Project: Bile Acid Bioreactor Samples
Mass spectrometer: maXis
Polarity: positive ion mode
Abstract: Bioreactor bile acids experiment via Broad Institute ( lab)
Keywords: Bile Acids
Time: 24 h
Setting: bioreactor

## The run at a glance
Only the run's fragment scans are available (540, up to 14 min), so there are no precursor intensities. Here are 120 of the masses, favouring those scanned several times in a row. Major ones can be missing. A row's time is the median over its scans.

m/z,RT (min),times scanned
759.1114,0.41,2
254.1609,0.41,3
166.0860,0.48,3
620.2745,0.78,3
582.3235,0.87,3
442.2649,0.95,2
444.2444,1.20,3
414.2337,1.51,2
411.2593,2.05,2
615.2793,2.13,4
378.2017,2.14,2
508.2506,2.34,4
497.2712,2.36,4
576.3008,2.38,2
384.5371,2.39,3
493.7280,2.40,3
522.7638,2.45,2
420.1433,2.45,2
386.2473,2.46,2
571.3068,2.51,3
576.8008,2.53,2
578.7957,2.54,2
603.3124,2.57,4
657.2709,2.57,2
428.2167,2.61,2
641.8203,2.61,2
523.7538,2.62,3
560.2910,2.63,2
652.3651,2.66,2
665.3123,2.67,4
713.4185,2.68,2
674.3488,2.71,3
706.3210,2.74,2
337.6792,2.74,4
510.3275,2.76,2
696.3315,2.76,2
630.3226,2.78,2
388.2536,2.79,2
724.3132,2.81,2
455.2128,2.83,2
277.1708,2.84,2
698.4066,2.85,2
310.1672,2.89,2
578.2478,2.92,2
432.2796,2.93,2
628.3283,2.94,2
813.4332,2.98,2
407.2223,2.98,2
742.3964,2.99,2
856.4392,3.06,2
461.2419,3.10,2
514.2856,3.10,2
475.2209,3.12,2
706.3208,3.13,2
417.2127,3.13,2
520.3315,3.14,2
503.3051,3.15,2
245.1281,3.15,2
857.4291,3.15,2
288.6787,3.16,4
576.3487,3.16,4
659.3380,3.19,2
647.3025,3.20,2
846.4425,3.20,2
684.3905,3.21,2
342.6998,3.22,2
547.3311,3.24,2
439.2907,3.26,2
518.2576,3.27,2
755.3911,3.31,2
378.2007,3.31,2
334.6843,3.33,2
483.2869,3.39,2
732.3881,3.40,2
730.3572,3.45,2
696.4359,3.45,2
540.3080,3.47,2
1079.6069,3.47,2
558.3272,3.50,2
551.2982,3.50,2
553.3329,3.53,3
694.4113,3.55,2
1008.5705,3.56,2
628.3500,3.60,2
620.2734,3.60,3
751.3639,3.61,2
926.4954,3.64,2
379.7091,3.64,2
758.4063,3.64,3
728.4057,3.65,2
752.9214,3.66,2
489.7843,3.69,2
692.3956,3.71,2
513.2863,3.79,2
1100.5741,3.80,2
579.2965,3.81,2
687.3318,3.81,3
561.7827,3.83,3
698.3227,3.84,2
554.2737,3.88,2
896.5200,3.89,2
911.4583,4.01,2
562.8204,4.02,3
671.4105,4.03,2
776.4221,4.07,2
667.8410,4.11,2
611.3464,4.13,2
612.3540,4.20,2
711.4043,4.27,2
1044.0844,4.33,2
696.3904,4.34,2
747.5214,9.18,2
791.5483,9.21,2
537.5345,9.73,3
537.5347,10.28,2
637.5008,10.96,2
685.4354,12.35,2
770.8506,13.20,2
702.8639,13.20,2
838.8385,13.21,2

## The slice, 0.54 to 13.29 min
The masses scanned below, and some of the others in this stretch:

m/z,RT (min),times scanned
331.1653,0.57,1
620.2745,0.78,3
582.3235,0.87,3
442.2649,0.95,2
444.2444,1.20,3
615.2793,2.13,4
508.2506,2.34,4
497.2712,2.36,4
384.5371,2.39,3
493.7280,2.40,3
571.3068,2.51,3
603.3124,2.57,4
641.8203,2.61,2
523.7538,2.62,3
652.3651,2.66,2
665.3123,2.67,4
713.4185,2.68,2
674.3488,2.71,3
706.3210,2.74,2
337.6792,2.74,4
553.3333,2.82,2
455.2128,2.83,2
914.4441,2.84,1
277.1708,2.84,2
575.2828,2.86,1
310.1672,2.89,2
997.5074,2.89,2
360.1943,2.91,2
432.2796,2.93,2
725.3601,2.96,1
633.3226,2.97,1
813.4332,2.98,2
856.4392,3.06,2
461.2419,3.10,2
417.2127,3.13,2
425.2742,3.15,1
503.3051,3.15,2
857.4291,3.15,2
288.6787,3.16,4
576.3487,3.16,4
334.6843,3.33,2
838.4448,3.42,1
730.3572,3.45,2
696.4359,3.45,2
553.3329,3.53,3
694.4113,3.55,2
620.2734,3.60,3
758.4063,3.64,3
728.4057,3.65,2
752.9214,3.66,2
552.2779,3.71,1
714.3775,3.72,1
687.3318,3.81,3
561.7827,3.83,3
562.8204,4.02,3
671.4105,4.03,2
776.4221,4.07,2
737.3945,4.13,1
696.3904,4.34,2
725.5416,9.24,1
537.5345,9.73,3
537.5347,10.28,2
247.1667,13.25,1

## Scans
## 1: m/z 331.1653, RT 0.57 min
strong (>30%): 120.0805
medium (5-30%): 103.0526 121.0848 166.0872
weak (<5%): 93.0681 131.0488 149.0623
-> The ion is C18H23N2O4+. Estimated probability 0.96. Class: Carboxylic acids and derivatives.
Peaks:
- m/z 103.0526 C8H7+
- m/z 120.0805 C8H10N+
- m/z 166.0872 C9H12NO2+ loss of C9H11NO2

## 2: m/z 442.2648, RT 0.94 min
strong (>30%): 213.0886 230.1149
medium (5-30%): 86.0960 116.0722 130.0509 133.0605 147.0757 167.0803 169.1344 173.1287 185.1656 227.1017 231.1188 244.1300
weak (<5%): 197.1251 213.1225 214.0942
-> C20H36N5O6+; most likely C20H35N5O6 as [M+H]+. No structure assigned. Estimated probability 0.94.
Peaks:
- m/z 86.0960 C5H12N+
- m/z 116.0722 C5H10NO2+
- m/z 130.0509 C5H8NO3+
- m/z 133.0605 C4H9N2O3+
- m/z 147.0757 C5H11N2O3+
- m/z 167.0803 C8H11N2O2+
- m/z 169.1344 C9H17N2O+
- m/z 173.1287 C8H17N2O2+
- m/z 185.1656 C10H21N2O+
- m/z 197.1251 C5H17N4O4+
- m/z 213.1225 C10H17N2O3+
- m/z 227.1017 C10H15N2O4+
- m/z 244.1300 C10H18N3O4+ loss of C10H18N2O2
Structure candidates for C20H35N5O6 [M+H]+, most likely first:
- CCC(C)C(N)C(=O)NC(C(=O)N1CCCC1C(=O)NC(CC(N)=O)C(=O)O)C(C)C (in silico): 0.10
- CC(C)CC(N)C(=O)NC(C(=O)N1CCCC1C(=O)NC(CC(N)=O)C(=O)O)C(C)C (in silico): 0.07
- other: 0.83

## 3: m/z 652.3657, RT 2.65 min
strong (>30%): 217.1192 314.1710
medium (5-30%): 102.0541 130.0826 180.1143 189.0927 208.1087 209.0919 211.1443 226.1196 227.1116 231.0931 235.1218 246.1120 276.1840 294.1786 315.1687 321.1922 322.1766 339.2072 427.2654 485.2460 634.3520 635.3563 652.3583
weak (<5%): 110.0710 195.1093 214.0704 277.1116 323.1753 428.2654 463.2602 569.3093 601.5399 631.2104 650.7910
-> C30H50N7O9+; most likely C30H49N7O9 as [M+H]+. No structure assigned. Estimated probability 0.92. Class: Polypeptides.
Peaks:
- m/z 102.0541 C4H8NO2+
- m/z 110.0710 C5H8N3+
- m/z 189.0927 C12H13O2+
- m/z 195.1093 C5H15N4O4+
- m/z 208.1087 C10H14N3O2+
- m/z 209.0919 C10H13N2O3+
- m/z 211.1443 C11H19N2O2+
- m/z 226.1196 C10H16N3O3+
- m/z 235.1218 C16H15N2+
- m/z 276.1840 C14H22N5O+
- m/z 323.1753 C20H23N2O2+
- m/z 485.2460 C23H37N2O9+ loss of C7H13N5
- m/z 569.3093 C29H41N6O6+
- m/z 634.3520 C30H48N7O8+ loss of H2O
- m/z 652.3583 precursor
Structure candidates for C30H49N7O9 [M+H]+, most likely first:
- CC(C)CC(NC(=O)C1CCCN1C(=O)C(N)CCC(N)=O)C(=O)N1CCCC1C(=O)N1CCCC1C(=O)NC(C(=O)O)C(C)O (in silico): 0.08
- CCC(C)C(NC(=O)C1CCCN1C(=O)C(N)CCC(N)=O)C(=O)N1CCCC1C(=O)N1CCCC1C(=O)NC(C(=O)O)C(C)O (in silico): 0.04
- other: 0.88

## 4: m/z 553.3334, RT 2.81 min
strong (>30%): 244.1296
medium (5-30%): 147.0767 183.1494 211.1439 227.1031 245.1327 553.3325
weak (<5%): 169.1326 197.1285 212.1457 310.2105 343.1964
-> Tentatively CC(C)CC(N)C(=O)N1CCCC1C(=O)NC(C(=O)N1CCCC1C(=O)NC(CCC(N)=O)C(=O)O)C(C)C or a related isomer (C26H44N6O7, [M+H]+). Estimated probability 0.54.
Peaks:
- m/z 147.0767 C5H11N2O3+
- m/z 183.1494 C10H19N2O+
- m/z 211.1439 C11H19N2O2+
- m/z 244.1296 C10H18N3O4+
- m/z 553.3325 precursor

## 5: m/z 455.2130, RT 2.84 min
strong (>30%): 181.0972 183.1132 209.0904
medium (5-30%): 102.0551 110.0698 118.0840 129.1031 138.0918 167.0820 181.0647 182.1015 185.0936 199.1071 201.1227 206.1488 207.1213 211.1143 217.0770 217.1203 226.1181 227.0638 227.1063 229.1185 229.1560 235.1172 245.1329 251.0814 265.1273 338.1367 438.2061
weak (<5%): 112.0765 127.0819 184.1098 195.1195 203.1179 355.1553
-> C20H31N4O8+; most likely C20H32N4O9 as [M+H-H2O]+. No structure assigned. This scan alone may not settle the call. Estimated probability 0.83.
Peaks:
- m/z 102.0551 C4H8NO2+
- m/z 110.0698 C5H8N3+
- m/z 112.0765 C6H10NO+
- m/z 129.1031 C6H13N2O+
- m/z 138.0918 C8H12NO+
- m/z 167.0820 C8H11N2O2+
- m/z 181.0647 C13H9O+
- m/z 181.0972 C9H13N2O2+
- m/z 183.1132 C9H15N2O2+
- m/z 185.0936 C8H13N2O3+
- m/z 199.1071 C9H15N2O3+
- m/z 201.1227 C9H17N2O3+
- m/z 203.1179 C12H15N2O+
- m/z 206.1488 C8H20N3O3+
- m/z 226.1181 C10H16N3O3+
- m/z 227.1063 C15H15O2+
- m/z 229.1185 C10H17N2O4+
- m/z 338.1367 C15H20N3O6+ loss of C5H11NO2
Structure candidates for C20H32N4O9 [M+H-H2O]+, most likely first:
- CC(C)C(NC(=O)C(CCC(=O)O)NC(=O)C1CCCN1C(=O)C(N)CCC(=O)O)C(=O)O (in silico): 0.13
- other: 0.87

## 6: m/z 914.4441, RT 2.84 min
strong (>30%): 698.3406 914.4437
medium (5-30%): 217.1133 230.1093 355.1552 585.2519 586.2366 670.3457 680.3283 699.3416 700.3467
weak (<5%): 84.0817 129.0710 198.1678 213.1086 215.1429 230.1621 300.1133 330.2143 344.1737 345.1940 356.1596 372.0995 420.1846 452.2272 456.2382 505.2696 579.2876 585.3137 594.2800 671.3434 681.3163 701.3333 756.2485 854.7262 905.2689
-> Low-mass fragments fit 84.0817 C5H10N+.

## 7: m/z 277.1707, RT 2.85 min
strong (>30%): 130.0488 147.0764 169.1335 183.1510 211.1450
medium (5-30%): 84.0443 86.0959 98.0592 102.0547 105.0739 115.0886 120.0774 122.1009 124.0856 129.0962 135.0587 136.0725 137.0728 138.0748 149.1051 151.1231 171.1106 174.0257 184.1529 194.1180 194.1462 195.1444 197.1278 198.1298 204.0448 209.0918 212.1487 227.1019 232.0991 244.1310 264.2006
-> Low-mass fragments fit 102.0547 C4H8NO2+, 86.0959 C5H12N+. Commonly read as 86.0959 (leucine or isoleucine immonium), though other structures fit.

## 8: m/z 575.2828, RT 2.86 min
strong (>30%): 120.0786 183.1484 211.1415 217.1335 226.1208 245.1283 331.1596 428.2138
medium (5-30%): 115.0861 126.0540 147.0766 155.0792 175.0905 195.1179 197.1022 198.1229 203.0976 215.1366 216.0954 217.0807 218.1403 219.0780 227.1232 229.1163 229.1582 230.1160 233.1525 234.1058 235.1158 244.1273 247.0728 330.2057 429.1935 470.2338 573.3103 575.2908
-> C27H39N6O8+; most likely C27H38N6O8 as [M+H]+. No structure assigned. Estimated probability 0.91. Class: Polypeptides.
Peaks:
- m/z 115.0861 C5H11N2O+
- m/z 126.0540 C6H8NO2+
- m/z 147.0766 C5H11N2O3+
- m/z 183.1484 C10H19N2O+
- m/z 198.1229 C9H16N3O2+
- m/z 217.1335 C13H17N2O+
- m/z 229.1582 C16H21O+
- m/z 234.1058 C8H16N3O5+
- m/z 245.1283 C14H17N2O2+
- m/z 470.2338 C25H32N3O6+ loss of C2H7N3O2
Structure candidates for C27H38N6O8 [M+H]+, most likely first:
- NC(=O)CCC(NC(=O)C1CCCN1C(=O)C1CCCN1C(=O)C(N)Cc1ccccc1)C(=O)NC(CO)C(=O)O: 0.48
- CC(NC(=O)CNC(=O)C1CCCN1C(=O)C1CCCN1C(=O)C(N)Cc1ccccc1)C(=O)NC(CO)C(=O)O (in silico): 0.05
- other: 0.47

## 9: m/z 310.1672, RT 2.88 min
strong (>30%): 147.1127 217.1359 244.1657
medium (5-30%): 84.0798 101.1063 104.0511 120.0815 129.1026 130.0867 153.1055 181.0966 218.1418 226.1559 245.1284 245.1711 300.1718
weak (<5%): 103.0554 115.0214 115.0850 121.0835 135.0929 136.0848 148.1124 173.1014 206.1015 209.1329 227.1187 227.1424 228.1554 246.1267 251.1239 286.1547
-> Low-mass fragments fit 101.1063 C5H13N2+, 84.0798 C5H10N+.

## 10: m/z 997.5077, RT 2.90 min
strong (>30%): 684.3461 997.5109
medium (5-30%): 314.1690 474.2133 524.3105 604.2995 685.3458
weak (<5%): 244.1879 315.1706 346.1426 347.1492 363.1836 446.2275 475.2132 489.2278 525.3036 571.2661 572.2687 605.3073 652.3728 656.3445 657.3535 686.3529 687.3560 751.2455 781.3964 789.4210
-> Best ion formula, uncertain: C46H69N12O13+. This scan alone may not settle the call. Estimated probability 0.72.

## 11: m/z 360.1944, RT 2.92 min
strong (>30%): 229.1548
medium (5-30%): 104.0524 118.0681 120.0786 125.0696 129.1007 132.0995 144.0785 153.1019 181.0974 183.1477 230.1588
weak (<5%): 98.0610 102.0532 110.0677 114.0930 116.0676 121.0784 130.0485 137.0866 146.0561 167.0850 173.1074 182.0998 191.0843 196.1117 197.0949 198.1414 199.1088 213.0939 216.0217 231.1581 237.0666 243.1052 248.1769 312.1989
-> Best ion formula, uncertain: C21H27FNO3+. This scan alone may not settle the call. Much of the strong signal is not assigned to this ion.

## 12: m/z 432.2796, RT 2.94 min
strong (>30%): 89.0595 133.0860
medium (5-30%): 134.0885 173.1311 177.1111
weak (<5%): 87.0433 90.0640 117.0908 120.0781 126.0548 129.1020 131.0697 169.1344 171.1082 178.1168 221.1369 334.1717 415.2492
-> Likely Nonaethylene glycol, OCCOCCOCCOCCOCCOCCOCCOCCOCCO (C18H38O10, [M+NH4]+). Estimated probability 0.85.
Peaks:
- m/z 89.0595 C4H9O2+ from *CCOCCO
- m/z 133.0860 C6H13O3+ from *CCOCCOCCO
- m/z 173.1311 C13H17+
- m/z 177.1111 C8H17O4+ from *CCOCCOCCOCCO
Structure candidates for C18H38O10 [M+NH4]+, most likely first:
- Nonaethylene glycol, OCCOCCOCCOCCOCCOCCOCCOCCOCCO: 0.85
- other: 0.15

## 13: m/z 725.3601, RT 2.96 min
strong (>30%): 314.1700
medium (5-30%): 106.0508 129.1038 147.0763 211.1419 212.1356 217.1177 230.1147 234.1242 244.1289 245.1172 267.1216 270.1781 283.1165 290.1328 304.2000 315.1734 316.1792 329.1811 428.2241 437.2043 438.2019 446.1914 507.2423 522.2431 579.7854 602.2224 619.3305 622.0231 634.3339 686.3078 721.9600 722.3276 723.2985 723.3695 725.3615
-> Low-mass fragments fit 129.1038 C6H13N2O+.

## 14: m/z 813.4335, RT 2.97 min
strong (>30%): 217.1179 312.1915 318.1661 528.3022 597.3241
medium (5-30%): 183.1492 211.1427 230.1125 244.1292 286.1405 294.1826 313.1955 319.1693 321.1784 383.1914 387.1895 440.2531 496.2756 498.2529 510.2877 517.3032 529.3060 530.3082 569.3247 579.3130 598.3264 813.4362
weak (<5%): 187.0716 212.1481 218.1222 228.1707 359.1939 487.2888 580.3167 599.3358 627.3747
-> C36H61N8O13+; most likely C36H60N8O13 as [M+H]+. No structure assigned. Estimated probability 0.81.
Peaks:
- m/z 183.1492 C10H19N2O+
- m/z 813.4362 precursor

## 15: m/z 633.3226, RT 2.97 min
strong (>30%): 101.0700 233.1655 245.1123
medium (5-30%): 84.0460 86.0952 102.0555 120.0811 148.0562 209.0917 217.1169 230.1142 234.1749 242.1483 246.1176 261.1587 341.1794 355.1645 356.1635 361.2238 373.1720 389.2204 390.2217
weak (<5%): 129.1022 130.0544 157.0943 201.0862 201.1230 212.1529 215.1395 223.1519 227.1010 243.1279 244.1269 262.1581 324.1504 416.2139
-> C30H45N6O9+; most likely C30H44N6O9 as [M+H]+. No structure assigned. Estimated probability 0.95. Class: Polypeptides.
Peaks:
- m/z 84.0460 C4H6NO+
- m/z 86.0952 C5H12N+
- m/z 101.0700 C4H9N2O+
- m/z 102.0555 C4H8NO2+
- m/z 120.0811 C8H10N+
- m/z 129.1022 C6H13N2O+
- m/z 201.1230 C9H17N2O3+
- m/z 209.0917 C10H13N2O3+
- m/z 230.1142 C9H16N3O4+
- m/z 233.1655 C14H21N2O+
- m/z 243.1279 C6H19N4O6+
- m/z 262.1581 C19H20N+
Structure candidates for C30H44N6O9 [M+H]+, most likely first:
- CC(C)CC(NC(=O)C(N)Cc1ccccc1)C(=O)NC(CCC(N)=O)C(=O)N1CCCC1C(=O)NC(CCC(=O)O)C(=O)O (in silico): 0.10
- CCC(C)C(NC(=O)C(N)Cc1ccccc1)C(=O)NC(CCC(N)=O)C(=O)N1CCCC1C(=O)NC(CCC(=O)O)C(=O)O (in silico): 0.03
- other: 0.87

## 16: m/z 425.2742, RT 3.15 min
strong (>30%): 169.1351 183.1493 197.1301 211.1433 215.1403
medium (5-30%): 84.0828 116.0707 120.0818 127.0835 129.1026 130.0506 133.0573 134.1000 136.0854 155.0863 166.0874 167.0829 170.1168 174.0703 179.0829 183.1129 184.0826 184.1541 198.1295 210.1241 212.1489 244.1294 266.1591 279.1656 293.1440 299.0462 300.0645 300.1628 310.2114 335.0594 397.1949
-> C21H37N4O5+; most likely C21H36N4O5 as [M+H]+. No structure assigned. Estimated probability 0.92.
Peaks:
- m/z 116.0707 C5H10NO2+
- m/z 120.0818 C8H10N+
- m/z 129.1026 C6H13N2O+
- m/z 130.0506 C5H8NO3+
- m/z 136.0854 C7H10N3+
- m/z 155.0863 C12H11+
- m/z 166.0874 C9H12NO2+
- m/z 167.0829 C8H11N2O2+
- m/z 169.1351 C9H17N2O+
- m/z 170.1168 C9H16NO2+
- m/z 179.0829 C9H11N2O2+
- m/z 183.1129 C9H15N2O2+
- m/z 183.1493 C10H19N2O+
- m/z 198.1295 C14H16N+
- m/z 210.1241 C10H16N3O2+
- m/z 211.1433 C11H19N2O2+
- m/z 215.1403 C10H19N2O3+
- m/z 244.1294 C10H18N3O4+ loss of C11H19NO
- m/z 279.1656 C10H23N4O5+ loss of C11H14
- m/z 300.1628 C18H22NO3+
- m/z 310.2114 C16H28N3O3+ loss of C5H9NO2
Structure candidates for C21H36N4O5 [M+H]+, most likely first:
- CC(C)CC(N)C(=O)N1CCCC1C(=O)NC(C(=O)N1CCCC1C(=O)O)C(C)C (in silico): 0.14
- CCC(C)C(N)C(=O)N1CCCC1C(=O)NC(C(=O)N1CCCC1C(=O)O)C(C)C (in silico): 0.04
- other: 0.82

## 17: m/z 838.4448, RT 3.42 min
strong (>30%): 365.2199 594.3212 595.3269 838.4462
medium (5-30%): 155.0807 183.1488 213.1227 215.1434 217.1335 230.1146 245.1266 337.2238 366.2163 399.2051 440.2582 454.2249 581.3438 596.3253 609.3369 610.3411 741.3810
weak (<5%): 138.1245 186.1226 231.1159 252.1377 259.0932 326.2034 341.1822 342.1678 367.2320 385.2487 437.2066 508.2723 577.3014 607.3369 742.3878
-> C41H60N9O10+; most likely C41H59N9O10 as [M+H]+. No structure assigned. Estimated probability 0.95. Class: Peptidomimetics.
Peaks:
- m/z 155.0807 C7H11N2O2+
- m/z 183.1488 C10H19N2O+
- m/z 215.1434 C15H19O+
- m/z 217.1335 C13H17N2O+
- m/z 252.1377 C17H18NO+
- m/z 741.3810 C37H53N6O10+ loss of C4H7N3
- m/z 838.4462 precursor
Structure candidates for C41H59N9O10 [M+H]+, most likely first:
- CCC(C)C(NC(=O)C1CCCN1C(=O)CNC(=O)C1CCCN1C(=O)C(Cc1ccccc1)NC(=O)C1CCCN1)C(=O)N1CCCC1C(=O)NC(CC(N)=O)C(=O)O: 0.52
- CC(C)CC(NC(=O)C1CCCN1C(=O)CNC(=O)C1CCCN1C(=O)C(Cc1ccccc1)NC(=O)C1CCCN1)C(=O)N1CCCC1C(=O)NC(CC(N)=O)C(=O)O (in silico): 0.05
- other: 0.43

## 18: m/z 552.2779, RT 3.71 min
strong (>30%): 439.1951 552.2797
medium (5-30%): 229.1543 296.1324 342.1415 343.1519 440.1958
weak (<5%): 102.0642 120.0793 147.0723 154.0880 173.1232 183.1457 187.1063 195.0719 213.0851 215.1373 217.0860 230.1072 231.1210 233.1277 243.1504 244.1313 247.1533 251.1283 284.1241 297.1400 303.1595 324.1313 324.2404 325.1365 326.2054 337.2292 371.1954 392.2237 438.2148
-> C27H39N5NaO6+; most likely C27H39N5O6 as [M+Na]+. No structure assigned. Estimated probability 0.95. Class: Polypeptides.
Peaks:
- m/z 183.1457 C8H20N2NaO+
- m/z 217.0860 C13H13O3+
- m/z 552.2797 precursor
Structure candidates for C27H39N5O6 [M+Na]+, most likely first:
- CCC(C)C(NC(=O)C1CCCN1C(=O)C(Cc1ccccc1)NC(=O)C1CCCN1C(=O)CN)C(=O)O: 0.48
- CC(C)CC(NC(=O)C1CCCN1C(=O)C(Cc1ccccc1)NC(=O)C1CCCN1C(=O)CN)C(=O)O: 0.11
- other: 0.41

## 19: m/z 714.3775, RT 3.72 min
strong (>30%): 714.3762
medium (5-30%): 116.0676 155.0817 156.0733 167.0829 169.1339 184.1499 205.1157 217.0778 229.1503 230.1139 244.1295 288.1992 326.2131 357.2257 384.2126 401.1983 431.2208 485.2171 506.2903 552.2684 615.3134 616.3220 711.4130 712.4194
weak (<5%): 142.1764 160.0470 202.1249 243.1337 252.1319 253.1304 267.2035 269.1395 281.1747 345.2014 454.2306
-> C40H47F3N7O2+ fits the precursor's mass; [M+H]+ of C40H46F3N7O2. Structure not assigned.
Peaks:
- m/z 155.0817 C7H11N2O2+
- m/z 156.0733 C4H9F3N3+
- m/z 167.0829 C8H11N2O2+
- m/z 169.1339 C9H17N2O+
- m/z 184.1499 C11H19FN+
- m/z 253.1304 C16H17N2O+
- m/z 714.3762 precursor

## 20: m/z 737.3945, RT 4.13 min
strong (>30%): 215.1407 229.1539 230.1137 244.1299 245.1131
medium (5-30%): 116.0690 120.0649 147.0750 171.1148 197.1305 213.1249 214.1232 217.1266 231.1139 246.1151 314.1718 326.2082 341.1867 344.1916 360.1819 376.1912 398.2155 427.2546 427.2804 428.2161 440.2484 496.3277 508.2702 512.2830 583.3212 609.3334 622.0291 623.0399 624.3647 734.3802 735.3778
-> Low-mass fragments fit 147.0750 C5H11N2O3+, 120.0649 C4H10NO3+, 116.0690 C5H10NO2+.

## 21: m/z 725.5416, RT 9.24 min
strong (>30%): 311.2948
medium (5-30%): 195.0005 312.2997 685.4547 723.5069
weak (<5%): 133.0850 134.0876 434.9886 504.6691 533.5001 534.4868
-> Likely CCCCCCCCCCCCCCCCCC(=O)OCCOCCOCCOCCOCCOCCOCCOCCOCCOCCO or a close isomer (C38H76O12, [M+H]+). Estimated probability 0.75. Class: Fatty Acyls.
Peaks:
- m/z 133.0850 C6H13O3+
- m/z 311.2948 C20H39O2+

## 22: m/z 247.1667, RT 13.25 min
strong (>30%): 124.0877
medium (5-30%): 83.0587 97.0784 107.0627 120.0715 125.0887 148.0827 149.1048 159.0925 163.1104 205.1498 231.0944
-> The ion at 124.0877 would be the monomer if this is a proton-bound dimer. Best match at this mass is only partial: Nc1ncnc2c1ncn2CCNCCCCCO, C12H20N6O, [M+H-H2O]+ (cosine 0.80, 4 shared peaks). Ranked ion formulas (unconfirmed): C16H23O2+, score 0.15; C11H23N2O4+, score 0.09.

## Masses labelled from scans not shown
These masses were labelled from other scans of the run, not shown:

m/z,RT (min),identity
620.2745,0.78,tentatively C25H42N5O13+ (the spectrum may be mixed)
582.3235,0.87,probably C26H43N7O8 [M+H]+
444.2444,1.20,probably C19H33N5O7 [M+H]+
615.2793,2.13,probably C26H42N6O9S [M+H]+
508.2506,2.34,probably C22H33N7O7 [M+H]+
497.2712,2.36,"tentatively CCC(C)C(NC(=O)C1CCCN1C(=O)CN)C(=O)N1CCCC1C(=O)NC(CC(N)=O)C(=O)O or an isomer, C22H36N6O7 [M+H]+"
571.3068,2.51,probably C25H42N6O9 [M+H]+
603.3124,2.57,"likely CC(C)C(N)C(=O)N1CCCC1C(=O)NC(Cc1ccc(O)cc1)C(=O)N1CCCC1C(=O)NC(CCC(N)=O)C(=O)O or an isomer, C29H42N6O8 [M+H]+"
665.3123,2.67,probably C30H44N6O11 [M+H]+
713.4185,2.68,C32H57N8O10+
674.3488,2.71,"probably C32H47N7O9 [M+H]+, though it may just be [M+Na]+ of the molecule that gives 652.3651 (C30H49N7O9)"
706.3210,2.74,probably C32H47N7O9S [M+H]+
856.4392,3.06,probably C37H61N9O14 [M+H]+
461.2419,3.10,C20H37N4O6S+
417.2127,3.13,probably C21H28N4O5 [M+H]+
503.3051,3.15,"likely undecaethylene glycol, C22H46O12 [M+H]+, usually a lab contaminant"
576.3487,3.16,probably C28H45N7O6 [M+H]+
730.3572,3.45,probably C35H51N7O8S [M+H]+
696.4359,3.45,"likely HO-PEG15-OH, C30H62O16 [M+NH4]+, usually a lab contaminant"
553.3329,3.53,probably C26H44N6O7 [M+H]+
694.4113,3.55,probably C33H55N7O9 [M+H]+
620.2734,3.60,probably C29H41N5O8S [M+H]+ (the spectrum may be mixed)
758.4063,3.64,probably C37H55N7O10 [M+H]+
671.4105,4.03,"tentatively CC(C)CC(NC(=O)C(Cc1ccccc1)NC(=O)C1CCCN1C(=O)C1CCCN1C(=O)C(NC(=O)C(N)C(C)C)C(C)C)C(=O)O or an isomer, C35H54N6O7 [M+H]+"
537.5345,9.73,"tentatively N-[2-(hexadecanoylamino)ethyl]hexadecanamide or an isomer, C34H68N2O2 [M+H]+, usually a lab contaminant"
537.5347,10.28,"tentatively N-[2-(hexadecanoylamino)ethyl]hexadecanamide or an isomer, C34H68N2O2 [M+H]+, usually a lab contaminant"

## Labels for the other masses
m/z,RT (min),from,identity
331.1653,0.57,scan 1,C18H23N2O4+
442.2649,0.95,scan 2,probably C20H35N5O6 [M+H]+
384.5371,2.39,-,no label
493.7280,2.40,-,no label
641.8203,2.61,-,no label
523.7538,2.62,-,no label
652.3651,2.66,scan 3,probably C30H49N7O9 [M+H]+
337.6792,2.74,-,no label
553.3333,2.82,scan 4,"tentatively CC(C)CC(N)C(=O)N1CCCC1C(=O)NC(C(=O)N1CCCC1C(=O)NC(CCC(N)=O)C(=O)O)C(C)C or an isomer, C26H44N6O7 [M+H]+"
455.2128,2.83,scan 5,probably C20H32N4O9 [M+H-H2O]+
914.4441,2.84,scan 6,no label
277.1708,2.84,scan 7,no label
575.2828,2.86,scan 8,probably C27H38N6O8 [M+H]+
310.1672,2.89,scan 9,no label
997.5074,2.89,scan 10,tentatively C46H69N12O13+
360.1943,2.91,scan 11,tentatively C21H27FNO3+ (the spectrum may be mixed)
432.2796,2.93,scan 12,"likely Nonaethylene glycol, C18H38O10 [M+NH4]+, usually a lab contaminant"
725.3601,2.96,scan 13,no label
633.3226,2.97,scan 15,probably C30H44N6O9 [M+H]+
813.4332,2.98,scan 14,probably C36H60N8O13 [M+H]+
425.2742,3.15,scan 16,probably C21H36N4O5 [M+H]+
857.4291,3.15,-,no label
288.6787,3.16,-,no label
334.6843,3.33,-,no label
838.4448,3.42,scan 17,probably C41H59N9O10 [M+H]+
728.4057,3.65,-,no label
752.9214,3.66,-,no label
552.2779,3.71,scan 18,probably C27H39N5O6 [M+Na]+
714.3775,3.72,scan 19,probably C40H46F3N7O2 [M+H]+
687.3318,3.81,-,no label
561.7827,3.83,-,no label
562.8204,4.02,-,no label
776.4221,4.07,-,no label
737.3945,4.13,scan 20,no label
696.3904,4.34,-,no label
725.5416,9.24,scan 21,"likely CCCCCCCCCCCCCCCCCC(=O)OCCOCCOCCOCCOCCOCCOCCOCCOCCOCCO or an isomer, C38H76O12 [M+H]+, usually a lab contaminant"
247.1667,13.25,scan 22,no label